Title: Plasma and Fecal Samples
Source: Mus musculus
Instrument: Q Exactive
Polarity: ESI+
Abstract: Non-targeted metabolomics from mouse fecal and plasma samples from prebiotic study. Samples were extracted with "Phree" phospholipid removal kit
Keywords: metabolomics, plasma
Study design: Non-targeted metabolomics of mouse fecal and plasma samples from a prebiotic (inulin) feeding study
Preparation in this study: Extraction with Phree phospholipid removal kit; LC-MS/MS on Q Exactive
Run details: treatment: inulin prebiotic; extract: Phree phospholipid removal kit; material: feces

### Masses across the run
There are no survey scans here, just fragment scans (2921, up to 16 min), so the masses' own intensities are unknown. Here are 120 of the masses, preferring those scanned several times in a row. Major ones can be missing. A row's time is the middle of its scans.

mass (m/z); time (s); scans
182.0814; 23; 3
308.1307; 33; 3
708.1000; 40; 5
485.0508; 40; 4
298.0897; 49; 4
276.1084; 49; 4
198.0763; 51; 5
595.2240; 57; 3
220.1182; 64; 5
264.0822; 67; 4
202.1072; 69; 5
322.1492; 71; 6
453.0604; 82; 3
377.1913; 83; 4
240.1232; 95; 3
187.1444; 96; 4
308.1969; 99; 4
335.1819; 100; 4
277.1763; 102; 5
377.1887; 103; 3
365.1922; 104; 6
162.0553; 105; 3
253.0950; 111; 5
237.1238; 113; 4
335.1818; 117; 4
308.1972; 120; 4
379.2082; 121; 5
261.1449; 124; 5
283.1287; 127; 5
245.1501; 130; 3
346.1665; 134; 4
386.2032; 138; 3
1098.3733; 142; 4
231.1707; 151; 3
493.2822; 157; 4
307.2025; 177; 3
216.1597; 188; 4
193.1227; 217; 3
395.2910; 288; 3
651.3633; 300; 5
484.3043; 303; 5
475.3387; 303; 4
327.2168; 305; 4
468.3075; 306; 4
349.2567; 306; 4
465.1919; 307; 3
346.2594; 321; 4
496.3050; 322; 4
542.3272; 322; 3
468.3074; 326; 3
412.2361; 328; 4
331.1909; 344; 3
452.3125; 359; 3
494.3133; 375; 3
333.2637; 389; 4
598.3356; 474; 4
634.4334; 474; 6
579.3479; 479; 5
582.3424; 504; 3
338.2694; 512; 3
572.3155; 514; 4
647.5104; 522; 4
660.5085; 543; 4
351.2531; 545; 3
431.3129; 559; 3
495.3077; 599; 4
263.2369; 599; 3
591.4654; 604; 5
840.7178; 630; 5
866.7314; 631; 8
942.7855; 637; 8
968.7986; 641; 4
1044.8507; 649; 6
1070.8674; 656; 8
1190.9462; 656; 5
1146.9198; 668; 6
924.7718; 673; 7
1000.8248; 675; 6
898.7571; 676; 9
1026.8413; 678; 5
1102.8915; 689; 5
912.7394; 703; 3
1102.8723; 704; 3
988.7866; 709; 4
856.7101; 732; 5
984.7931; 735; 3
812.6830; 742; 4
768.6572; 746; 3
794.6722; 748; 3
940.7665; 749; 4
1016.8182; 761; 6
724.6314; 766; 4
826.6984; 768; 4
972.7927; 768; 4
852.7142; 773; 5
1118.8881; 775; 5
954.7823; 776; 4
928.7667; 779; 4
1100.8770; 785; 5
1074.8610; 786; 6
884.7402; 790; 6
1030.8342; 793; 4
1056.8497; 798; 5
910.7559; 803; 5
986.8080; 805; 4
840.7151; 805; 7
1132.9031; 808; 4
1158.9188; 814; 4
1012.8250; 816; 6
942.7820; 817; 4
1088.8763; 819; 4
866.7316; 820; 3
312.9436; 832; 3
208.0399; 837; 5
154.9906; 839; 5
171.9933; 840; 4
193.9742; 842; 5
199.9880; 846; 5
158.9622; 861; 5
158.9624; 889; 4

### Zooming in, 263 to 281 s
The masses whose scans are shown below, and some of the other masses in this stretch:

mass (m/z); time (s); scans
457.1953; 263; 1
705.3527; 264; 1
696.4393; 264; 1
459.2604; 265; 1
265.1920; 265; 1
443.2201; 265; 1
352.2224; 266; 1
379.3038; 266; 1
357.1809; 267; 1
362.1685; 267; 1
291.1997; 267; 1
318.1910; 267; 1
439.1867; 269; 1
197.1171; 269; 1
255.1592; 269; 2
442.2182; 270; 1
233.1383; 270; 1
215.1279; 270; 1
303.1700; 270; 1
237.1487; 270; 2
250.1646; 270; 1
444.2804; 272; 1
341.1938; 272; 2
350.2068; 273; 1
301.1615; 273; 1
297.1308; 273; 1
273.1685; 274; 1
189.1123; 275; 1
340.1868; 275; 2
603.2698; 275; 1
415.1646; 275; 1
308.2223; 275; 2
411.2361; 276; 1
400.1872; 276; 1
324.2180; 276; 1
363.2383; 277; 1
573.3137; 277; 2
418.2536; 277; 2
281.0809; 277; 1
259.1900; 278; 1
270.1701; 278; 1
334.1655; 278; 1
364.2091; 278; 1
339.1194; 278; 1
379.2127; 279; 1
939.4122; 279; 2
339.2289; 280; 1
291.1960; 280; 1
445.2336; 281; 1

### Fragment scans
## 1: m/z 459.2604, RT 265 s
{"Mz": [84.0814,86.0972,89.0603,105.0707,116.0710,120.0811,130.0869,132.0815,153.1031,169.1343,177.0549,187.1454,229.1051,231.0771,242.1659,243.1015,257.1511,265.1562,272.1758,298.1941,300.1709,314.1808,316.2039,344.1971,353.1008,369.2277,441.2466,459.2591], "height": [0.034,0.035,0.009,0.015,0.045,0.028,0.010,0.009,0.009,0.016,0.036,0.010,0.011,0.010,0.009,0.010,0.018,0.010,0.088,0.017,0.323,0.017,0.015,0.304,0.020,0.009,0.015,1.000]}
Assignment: Ion formula probably C24H35N4O5+. Another ion of the same compound would help confirm this. Confidence 0.50.
Peak assignments:
84.0814: C5H10N+
86.0972: C5H12N+
105.0707: C8H9+
116.0710: C5H10NO2+
120.0811: C8H10N+
169.1343: C9H17N2O+
177.0549: C10H9O3+
257.1511: C12H21N2O4+
272.1758: C16H22N3O+
300.1709: C17H22N3O2+
344.1971: C19H26N3O3+
459.2591: C24H35N4O5+ precursor

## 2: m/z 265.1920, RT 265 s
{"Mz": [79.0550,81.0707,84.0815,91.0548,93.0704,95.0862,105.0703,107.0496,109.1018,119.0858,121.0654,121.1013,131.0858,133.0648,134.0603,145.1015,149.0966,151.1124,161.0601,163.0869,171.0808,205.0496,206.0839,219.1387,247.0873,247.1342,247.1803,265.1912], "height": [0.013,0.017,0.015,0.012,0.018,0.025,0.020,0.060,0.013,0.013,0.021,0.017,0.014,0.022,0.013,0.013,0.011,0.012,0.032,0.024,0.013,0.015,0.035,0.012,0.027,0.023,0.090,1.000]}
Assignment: Fragments with one fitting formula: 151.1124 C10H15O+, 149.0966 C10H13O+, 145.1015 C11H13+, 131.0858 C10H11+, 121.1013 C9H13+, 121.0654 C8H9O+, 119.0858 C9H11+, 109.1018 C8H13+, 107.0496 C7H7O+, 105.0703 C8H9+, 95.0862 C7H11+, 93.0704 C7H9+, 91.0548 C7H7+, 84.0815 C5H10N+, 81.0707 C6H9+, 79.0550 C6H7+. Commonly read as 84.0815 (lysine or pipecolate immonium), though other structures fit.

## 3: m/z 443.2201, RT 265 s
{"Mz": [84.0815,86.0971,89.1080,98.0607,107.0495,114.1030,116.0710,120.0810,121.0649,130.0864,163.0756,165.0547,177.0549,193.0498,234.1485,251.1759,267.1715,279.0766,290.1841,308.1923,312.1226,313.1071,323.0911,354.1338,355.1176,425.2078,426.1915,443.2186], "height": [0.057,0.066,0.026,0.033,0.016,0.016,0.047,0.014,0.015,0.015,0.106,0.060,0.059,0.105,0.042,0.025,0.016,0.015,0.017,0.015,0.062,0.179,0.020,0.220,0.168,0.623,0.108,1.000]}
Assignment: Fragments with one fitting formula: 116.0710 C5H10NO2+, 98.0607 C5H8NO+, 86.0971 C5H12N+, 84.0815 C5H10N+.

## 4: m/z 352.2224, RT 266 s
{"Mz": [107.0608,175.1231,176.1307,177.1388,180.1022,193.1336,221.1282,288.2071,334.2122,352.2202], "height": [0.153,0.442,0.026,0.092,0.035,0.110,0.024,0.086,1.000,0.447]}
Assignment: C18H30N3O4+; most likely C18H29N3O4 as [M+H]+. No structure assigned. Confidence 0.90. Class: Carboxylic acids and derivatives.
Peak assignments:
107.0608: C6H7N2+
175.1231: C11H15N2+
177.1388: C11H17N2+
193.1336: C11H17N2O+
288.2071: C17H26N3O+ loss of CH2O2 + H2O
334.2122: C18H28N3O3+ loss of H2O
352.2202: C18H30N3O4+ precursor

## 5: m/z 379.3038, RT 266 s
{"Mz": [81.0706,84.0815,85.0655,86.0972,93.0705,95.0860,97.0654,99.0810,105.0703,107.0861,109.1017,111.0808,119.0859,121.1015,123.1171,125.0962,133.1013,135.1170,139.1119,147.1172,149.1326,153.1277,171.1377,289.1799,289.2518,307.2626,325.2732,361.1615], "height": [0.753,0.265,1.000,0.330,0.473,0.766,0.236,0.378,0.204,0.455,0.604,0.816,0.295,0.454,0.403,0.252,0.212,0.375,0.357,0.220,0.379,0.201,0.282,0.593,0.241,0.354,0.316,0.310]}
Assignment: Neutral losses: 3 H2O to 325.2732. Fragments with one fitting formula: 153.1277 C10H17O+, 149.1326 C11H17+, 147.1172 C11H15+, 135.1170 C10H15+, 133.1013 C10H13+, 123.1171 C9H15+, 121.1015 C9H13+, 119.0859 C9H11+, 111.0808 C7H11O+, 109.1017 C8H13+, 107.0861 C8H11+, 105.0703 C8H9+, 99.0810 C6H11O+, 97.0654 C6H9O+, 95.0860 C7H11+, 93.0705 C7H9+, 86.0972 C5H12N+, 85.0655 C5H9O+, 84.0815 C5H10N+, 81.0706 C6H9+. Commonly read as 86.0972 (leucine or isoleucine immonium), 84.0815 (lysine or pipecolate immonium), though other structures fit.

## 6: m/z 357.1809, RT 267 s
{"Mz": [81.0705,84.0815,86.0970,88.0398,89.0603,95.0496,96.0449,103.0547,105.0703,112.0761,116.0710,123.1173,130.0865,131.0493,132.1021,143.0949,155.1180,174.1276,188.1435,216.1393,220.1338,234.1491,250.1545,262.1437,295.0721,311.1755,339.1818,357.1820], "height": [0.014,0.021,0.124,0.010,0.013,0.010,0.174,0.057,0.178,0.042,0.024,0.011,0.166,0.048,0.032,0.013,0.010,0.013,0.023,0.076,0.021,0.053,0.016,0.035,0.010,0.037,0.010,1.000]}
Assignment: Formula only (level 4): C20H24N2O4, [M+H]+.
Peak assignments:
81.0705: C6H9+
84.0815: C5H10N+
86.0970: C5H12N+
88.0398: C3H6NO2+
95.0496: C6H7O+
96.0449: C5H6NO+
103.0547: C8H7+
105.0703: C8H9+
112.0761: C6H10NO+
116.0710: C5H10NO2+
123.1173: C9H15+
130.0865: C6H12NO2+
131.0493: C9H7O+
132.1021: C6H14NO2+
155.1180: C8H15N2O+
174.1276: C12H16N+
188.1435: C13H18N+
216.1393: C14H18NO+
220.1338: C13H18NO2+
234.1491: C14H20NO2+
262.1437: C15H20NO3+ loss of C5H5NO
311.1755: C19H23N2O2+ loss of CH2O2
357.1820: C20H25N2O4+ precursor

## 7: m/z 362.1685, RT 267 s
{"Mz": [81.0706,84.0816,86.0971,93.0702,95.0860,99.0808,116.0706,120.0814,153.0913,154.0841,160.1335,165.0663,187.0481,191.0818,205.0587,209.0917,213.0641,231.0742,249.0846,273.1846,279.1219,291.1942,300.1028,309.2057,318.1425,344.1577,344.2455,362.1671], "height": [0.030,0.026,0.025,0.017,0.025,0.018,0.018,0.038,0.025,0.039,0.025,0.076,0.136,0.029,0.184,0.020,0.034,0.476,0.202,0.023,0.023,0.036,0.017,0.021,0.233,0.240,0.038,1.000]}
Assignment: Neutral losses: H2O to 344.1577. Fragments with one fitting formula: 160.1335 C8H18NO2+, 120.0814 C8H10N+, 95.0860 C7H11+, 86.0971 C5H12N+, 84.0816 C5H10N+, 81.0706 C6H9+. Ranked ion formulas (unconfirmed): C16H25N3NaO5+, score 0.35.

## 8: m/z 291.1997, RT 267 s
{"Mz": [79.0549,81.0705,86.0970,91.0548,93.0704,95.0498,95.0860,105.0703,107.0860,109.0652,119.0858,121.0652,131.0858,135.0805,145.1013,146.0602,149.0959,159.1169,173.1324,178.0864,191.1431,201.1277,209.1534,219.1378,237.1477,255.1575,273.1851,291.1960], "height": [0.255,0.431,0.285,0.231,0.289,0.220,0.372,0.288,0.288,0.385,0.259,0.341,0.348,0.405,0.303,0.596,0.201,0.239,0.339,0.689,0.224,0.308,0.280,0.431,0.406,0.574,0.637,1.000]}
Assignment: Fragments with one fitting formula: 91.0548 C7H7+, 86.0970 C5H12N+, 81.0705 C6H9+, 79.0549 C6H7+. Commonly read as 91.0548 (benzyl or tropylium), 86.0970 (leucine or isoleucine immonium), though other structures fit.

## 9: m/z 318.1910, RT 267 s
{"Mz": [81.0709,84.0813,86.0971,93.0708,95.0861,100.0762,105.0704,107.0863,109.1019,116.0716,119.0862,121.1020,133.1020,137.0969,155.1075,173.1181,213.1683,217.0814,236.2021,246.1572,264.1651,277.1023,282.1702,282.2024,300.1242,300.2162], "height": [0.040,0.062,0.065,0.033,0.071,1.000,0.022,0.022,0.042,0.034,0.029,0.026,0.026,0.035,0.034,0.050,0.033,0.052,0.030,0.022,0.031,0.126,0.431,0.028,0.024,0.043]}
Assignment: Neutral losses: 2 H2O to 282.1702. Ranked ion formulas (unconfirmed): C15H28NO6+, score 0.75. If right, neutral C15H27NO6, [M+H]+. Under C15H28NO6+: fragments: 282.1702 C15H24NO4+, 173.1181 C9H17O3+, 109.1019 C8H13+, 100.0762 C5H10NO+, 95.0861 C7H11+, 86.0971 C5H12N+, 84.0813 C5H10N+.

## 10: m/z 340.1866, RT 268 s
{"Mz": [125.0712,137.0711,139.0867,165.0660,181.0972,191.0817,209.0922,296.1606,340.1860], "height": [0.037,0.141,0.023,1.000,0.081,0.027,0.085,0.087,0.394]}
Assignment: C16H26N3O5+; most likely C16H25N3O5 as [M+H]+. No structure assigned. Another ion of the same compound would help confirm this. Confidence 0.85.
Peak assignments:
137.0711: C7H9N2O+
165.0660: C8H9N2O2+
181.0972: C9H13N2O2+
209.0922: C10H13N2O3+
296.1606: C14H22N3O4+ loss of C2H4O
340.1860: C16H26N3O5+ precursor

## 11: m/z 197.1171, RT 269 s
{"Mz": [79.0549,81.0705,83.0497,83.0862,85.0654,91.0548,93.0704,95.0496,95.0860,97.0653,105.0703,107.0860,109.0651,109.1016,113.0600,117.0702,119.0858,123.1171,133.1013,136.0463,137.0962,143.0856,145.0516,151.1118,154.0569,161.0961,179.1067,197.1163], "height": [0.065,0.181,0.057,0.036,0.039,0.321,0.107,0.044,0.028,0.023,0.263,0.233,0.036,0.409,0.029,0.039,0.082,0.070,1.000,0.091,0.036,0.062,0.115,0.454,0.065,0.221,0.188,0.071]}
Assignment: The ion is C11H17O3+. Confidence 1.00.
Peak assignments:
79.0549: C6H7+
81.0705: C6H9+
83.0497: C5H7O+
91.0548: C7H7+
93.0704: C7H9+
95.0496: C6H7O+
105.0703: C8H9+ loss of C3H8O3
107.0860: C8H11+ loss of C3H6O3
109.1016: C8H13+ loss of C3H4O3
119.0858: C9H11+ loss of C2H6O3
123.1171: C9H15+ loss of C2H2O3
133.1013: C10H13+ loss of CH2O2 + H2O
143.0856: C11H11+ loss of 3 H2O
151.1118: C10H15O+ loss of CH2O2
161.0961: C11H13O+ loss of 2 H2O
179.1067: C11H15O2+ loss of H2O
197.1163: C11H17O3+ precursor

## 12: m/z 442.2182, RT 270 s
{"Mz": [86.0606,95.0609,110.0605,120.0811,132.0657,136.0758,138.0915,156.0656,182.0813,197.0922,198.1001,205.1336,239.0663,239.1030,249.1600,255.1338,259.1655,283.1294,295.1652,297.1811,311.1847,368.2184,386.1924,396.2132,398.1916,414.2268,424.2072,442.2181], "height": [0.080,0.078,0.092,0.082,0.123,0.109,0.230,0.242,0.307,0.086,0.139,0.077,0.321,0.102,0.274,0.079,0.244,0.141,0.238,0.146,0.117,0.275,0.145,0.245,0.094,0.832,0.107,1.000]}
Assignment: Neutral losses: H2O to 424.2072, CH2O2 to 396.2132, C2H2O3 to 368.2184. Fragments with one fitting formula: 132.0657 C5H10NO3+, 120.0811 C8H10N+, 110.0605 C6H8NO+, 95.0609 C5H7N2+, 86.0606 C4H8NO+.

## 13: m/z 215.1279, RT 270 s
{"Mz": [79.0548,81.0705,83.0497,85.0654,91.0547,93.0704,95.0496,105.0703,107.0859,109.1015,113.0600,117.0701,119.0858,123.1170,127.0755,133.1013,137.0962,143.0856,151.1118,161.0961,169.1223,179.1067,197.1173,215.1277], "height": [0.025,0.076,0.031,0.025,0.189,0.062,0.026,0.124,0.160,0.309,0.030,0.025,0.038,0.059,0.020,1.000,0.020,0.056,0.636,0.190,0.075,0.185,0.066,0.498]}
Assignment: Tentative: 2-Undecenedioic acid (C11H18O4, [M+H]+), O=C(O)C=CCCCCCCCC(=O)O, or a close isomer. Shorthand FA 11:2;O2. Belongs to Lipids and lipid-like molecules > Fatty Acyls.
Peak assignments:
79.0548: C6H7+
81.0705: C6H9+
83.0497: C5H7O+
85.0654: C5H9O+
91.0547: C7H7+
93.0704: C7H9+
95.0496: C6H7O+
105.0703: C8H9+
107.0859: C8H11+
109.1015: C8H13+
113.0600: C6H9O2+
123.1170: C9H15+ loss of C2H4O4
133.1013: C10H13+
151.1118: C10H15O+ loss of CH2O2 + H2O
215.1277: C11H19O4+ precursor

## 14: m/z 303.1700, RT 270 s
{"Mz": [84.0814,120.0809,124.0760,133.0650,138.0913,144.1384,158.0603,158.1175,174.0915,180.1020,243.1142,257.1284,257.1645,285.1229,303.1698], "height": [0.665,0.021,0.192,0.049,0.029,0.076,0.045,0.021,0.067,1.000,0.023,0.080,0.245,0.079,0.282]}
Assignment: C17H23N2O3+; most likely C17H22N2O3 as [M+H]+. No structure assigned. A better scan would help confirm this. Confidence 0.84.
Peak assignments:
84.0814: C5H10N+
124.0760: C7H10NO+
133.0650: C9H9O+
144.1384: C8H18NO+
158.0603: C10H8NO+
174.0915: C11H12NO+
180.1020: C10H14NO2+
257.1284: C15H17N2O2+ loss of C2H6O
257.1645: C16H21N2O+ loss of CH2O2
303.1698: C17H23N2O3+ precursor

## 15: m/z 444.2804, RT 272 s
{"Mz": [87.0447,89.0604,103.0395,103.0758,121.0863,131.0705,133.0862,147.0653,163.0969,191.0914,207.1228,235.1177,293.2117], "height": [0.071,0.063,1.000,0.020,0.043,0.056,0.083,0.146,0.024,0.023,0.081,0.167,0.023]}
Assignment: C19H42NO10+; most likely C19H38O10 as [M+NH4]+. No structure assigned. Confidence 0.95. Class: Carboxylic acids and derivatives.
Peak assignments:
87.0447: C4H7O2+
89.0604: C4H9O2+
103.0395: C4H7O3+
121.0863: C5H13O3+
131.0705: C6H11O3+
133.0862: C6H13O3+
147.0653: C6H11O4+
207.1228: C9H19O5+
235.1177: C10H19O6+
Structure candidates for C19H38O10 [M+NH4]+, most likely first:
CC(C)(C)OC(=O)COCCOCCOCCOCCOCCOCCOCO (in silico) 0.04
CC(C)OCCOCCOCCOCCOCCOCCOCCOCC(=O)O 0.04
CCOC(=O)COCCOCCOCCOCCOCCOCCOCCOC 0.03
other 0.89

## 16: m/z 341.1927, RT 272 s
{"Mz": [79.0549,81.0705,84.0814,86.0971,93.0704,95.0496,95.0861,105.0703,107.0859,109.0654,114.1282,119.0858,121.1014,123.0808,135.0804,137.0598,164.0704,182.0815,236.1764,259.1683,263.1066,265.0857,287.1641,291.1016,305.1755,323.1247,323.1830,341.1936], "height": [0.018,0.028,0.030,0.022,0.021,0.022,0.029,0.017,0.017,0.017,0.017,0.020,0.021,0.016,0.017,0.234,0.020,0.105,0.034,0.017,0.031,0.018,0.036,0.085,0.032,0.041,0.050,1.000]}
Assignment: Neutral losses: H2O to 323.1830. Fragments with one fitting formula: 123.0808 C8H11O+, 121.1014 C9H13+, 119.0858 C9H11+, 114.1282 C7H16N+, 109.0654 C7H9O+, 107.0859 C8H11+, 105.0703 C8H9+, 95.0861 C7H11+, 95.0496 C6H7O+, 93.0704 C7H9+, 86.0971 C5H12N+, 84.0814 C5H10N+, 81.0705 C6H9+, 79.0549 C6H7+.

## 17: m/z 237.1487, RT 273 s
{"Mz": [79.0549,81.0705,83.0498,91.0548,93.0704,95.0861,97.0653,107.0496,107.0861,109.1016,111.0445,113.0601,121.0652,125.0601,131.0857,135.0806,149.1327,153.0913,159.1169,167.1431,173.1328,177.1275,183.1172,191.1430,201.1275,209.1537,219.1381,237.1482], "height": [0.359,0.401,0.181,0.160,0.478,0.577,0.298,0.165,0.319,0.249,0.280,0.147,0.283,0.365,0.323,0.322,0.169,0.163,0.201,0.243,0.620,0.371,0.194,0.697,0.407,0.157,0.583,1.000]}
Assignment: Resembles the [M+H]+ spectrum of 8-[3-oxo-2-[(E)-pent-2-enyl]cyclopenten-1-yl]octanoic acid (CCC=CCC1=C(CCCCCCCC(=O)O)CCC1=O, m/z 293.2111); the precursor differs by -C4H8. Ion C14H21O3+, neutral C14H20O3. The formula is firmer than the structure.
Peak assignments:
79.0549: C6H7+
81.0705: C6H9+
91.0548: C7H7+
93.0704: C7H9+
95.0861: C7H11+
97.0653: C6H9O+
107.0496: C7H7O+
107.0861: C8H11+
109.1016: C8H13+
121.0652: C8H9O+
131.0857: C10H11+
135.0806: C9H11O+
149.1327: C11H17+ loss of C3H4O3
159.1169: C12H15+ loss of C2H6O3
173.1328: C13H17+ loss of CH2O2 + H2O
177.1275: C12H17O+ loss of C2H4O2
183.1172: C14H15+ loss of 3 H2O
191.1430: C13H19O+ loss of CH2O2
201.1275: C14H17O+ loss of 2 H2O
219.1381: C14H19O2+ loss of H2O
237.1482: C14H21O3+ precursor

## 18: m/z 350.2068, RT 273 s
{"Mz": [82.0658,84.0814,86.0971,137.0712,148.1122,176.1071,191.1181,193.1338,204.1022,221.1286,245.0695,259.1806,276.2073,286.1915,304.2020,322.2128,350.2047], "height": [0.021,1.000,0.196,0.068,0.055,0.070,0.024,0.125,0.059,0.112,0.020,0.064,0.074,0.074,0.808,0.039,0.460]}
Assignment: Ion formula probably C18H28N3O4+. Confidence 0.77.
Peak assignments:
84.0814: C5H10N+
86.0971: C5H12N+
137.0712: C7H9N2O+
148.1122: C10H14N+
176.1071: C11H14NO+
193.1338: C11H17N2O+
204.1022: C12H14NO2+
221.1286: C12H17N2O2+
259.1806: C16H23N2O+ loss of C2H5NO3
276.2073: C16H26N3O+ loss of C2H2O3
286.1915: C17H24N3O+ loss of CH2O2 + H2O
304.2020: C17H26N3O2+ loss of CH2O2
350.2047: C18H28N3O4+ precursor

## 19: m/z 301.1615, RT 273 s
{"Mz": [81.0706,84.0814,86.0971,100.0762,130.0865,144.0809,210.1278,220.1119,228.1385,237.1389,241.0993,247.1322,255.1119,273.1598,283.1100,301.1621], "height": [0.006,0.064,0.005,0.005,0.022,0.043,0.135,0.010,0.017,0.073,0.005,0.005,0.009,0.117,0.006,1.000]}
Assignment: Fragments with one fitting formula: 84.0814 C5H10N+. Commonly read as 84.0814 (lysine or pipecolate immonium), though other structures fit.

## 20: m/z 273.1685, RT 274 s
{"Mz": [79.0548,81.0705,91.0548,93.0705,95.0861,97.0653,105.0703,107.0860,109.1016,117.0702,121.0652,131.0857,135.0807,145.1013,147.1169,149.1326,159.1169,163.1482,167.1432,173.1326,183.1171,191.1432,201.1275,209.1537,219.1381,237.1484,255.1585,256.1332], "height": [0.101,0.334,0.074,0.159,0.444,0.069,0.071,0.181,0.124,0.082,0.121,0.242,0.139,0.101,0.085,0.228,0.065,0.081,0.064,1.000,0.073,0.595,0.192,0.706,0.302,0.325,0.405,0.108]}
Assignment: C14H25O5+; most likely C14H24O5 as [M+H]+. No structure assigned. Confidence 0.99.
Peak assignments:
79.0548: C6H7+
81.0705: C6H9+
91.0548: C7H7+
93.0705: C7H9+
95.0861: C7H11+
97.0653: C6H9O+
105.0703: C8H9+
107.0860: C8H11+
109.1016: C8H13+
117.0702: C9H9+
121.0652: C8H9O+
131.0857: C10H11+
135.0807: C9H11O+
145.1013: C11H13+
147.1169: C11H15+
149.1326: C11H17+
159.1169: C12H15+
163.1482: C12H19+
167.1432: C11H19O+
173.1326: C13H17+
183.1171: C14H15+
191.1432: C13H19O+
201.1275: C14H17O+
209.1537: C13H21O2+ loss of CH2O2 + H2O
219.1381: C14H19O2+ loss of 3 H2O
237.1484: C14H21O3+ loss of 2 H2O
255.1585: C14H23O4+ loss of H2O

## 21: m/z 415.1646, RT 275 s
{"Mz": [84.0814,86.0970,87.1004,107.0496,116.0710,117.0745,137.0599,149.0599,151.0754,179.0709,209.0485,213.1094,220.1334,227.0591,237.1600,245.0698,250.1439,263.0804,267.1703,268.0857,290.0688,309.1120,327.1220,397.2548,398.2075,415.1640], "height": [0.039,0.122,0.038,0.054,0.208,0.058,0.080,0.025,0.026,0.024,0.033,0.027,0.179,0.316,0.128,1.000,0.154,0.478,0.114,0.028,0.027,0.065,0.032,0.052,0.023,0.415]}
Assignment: Fragments with one fitting formula: 116.0710 C5H10NO2+, 107.0496 C7H7O+, 86.0970 C5H12N+. Ranked ion formulas (unconfirmed): C17H27N4O6S+, score 0.16.

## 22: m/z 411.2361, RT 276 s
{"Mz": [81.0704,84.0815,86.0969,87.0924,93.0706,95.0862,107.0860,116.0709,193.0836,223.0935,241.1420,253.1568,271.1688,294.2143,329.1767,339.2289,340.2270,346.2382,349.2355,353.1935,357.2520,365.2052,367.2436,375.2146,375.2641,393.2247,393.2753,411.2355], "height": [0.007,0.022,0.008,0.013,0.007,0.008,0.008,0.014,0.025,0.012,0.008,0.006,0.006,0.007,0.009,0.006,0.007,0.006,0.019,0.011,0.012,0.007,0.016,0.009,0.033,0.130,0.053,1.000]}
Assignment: Fragments with one fitting formula: 116.0709 C5H10NO2+, 107.0860 C8H11+, 95.0862 C7H11+, 93.0706 C7H9+, 87.0924 C4H11N2+, 86.0969 C5H12N+, 84.0815 C5H10N+, 81.0704 C6H9+. Commonly read as 84.0815 (lysine or pipecolate immonium), though other structures fit.

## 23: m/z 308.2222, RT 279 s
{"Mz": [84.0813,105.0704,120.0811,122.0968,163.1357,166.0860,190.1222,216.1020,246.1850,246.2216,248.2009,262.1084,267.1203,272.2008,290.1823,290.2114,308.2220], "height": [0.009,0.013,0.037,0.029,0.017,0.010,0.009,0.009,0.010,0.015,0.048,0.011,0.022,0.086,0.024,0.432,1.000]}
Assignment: C18H30NO3+; most likely C18H29NO3 as [M+H]+. No structure assigned. Confidence 0.93.
Peak assignments:
120.0811: C8H10N+
122.0968: C8H12N+
248.2009: C16H26NO+ loss of C2H4O2
272.2008: C18H26NO+ loss of 2 H2O
290.2114: C18H28NO2+ loss of H2O
308.2220: C18H30NO3+ precursor

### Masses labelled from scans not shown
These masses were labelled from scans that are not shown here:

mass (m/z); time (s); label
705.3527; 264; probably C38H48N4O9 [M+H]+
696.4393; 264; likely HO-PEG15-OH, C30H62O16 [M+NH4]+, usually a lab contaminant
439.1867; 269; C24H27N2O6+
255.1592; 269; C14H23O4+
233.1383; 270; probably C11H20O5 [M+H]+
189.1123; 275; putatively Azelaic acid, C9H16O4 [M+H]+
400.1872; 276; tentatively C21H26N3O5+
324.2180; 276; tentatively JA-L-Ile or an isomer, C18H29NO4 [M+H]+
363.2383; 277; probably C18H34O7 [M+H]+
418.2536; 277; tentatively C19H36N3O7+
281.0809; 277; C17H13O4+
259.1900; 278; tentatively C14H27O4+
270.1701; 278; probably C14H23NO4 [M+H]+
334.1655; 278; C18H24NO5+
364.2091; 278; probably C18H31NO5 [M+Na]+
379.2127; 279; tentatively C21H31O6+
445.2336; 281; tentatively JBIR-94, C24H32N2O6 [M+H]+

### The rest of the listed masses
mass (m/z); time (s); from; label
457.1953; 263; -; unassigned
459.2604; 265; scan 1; tentatively C24H35N4O5+
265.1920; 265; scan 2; unassigned
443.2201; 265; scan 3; unassigned
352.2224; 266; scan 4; probably C18H29N3O4 [M+H]+
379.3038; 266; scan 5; unassigned
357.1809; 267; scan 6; probably C20H24N2O4 [M+H]+
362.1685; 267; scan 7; unassigned
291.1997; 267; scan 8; unassigned
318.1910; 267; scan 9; unassigned
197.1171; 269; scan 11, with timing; probably [M+H-H2O]+ of the molecule that gives 215.1279 (tentatively 2-Undecenedioic acid or an isomer)
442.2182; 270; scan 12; unassigned
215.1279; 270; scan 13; tentatively 2-Undecenedioic acid or an isomer, C11H18O4 [M+H]+
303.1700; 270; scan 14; probably C17H22N2O3 [M+H]+
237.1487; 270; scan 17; probably C14H20O3 [M+H]+
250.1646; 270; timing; probably [M+NH4]+ of the molecule that gives 233.1383 (C11H20O5)
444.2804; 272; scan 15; probably C19H38O10 [M+NH4]+
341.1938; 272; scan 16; unassigned
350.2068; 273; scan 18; tentatively C18H28N3O4+
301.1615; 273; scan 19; unassigned
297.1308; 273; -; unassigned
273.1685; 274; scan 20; probably C14H24O5 [M+H]+
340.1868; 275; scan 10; probably C16H25N3O5 [M+H]+
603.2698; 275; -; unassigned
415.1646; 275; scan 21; unassigned
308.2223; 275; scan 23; probably C18H29NO3 [M+H]+
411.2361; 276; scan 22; unassigned
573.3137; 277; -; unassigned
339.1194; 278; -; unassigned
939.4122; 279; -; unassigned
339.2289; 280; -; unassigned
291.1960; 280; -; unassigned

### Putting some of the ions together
- At 270 s, 2 masses probably come from one molecule, C11H20O5: 233.1383 [M+H]+ and 250.1646 [M+NH4]+.
- At 270 s, 2 masses probably come from one molecule, tentatively 2-Undecenedioic acid or an isomer (C11H18O4): 215.1279 [M+H]+ and 197.1171 [M+H-H2O]+.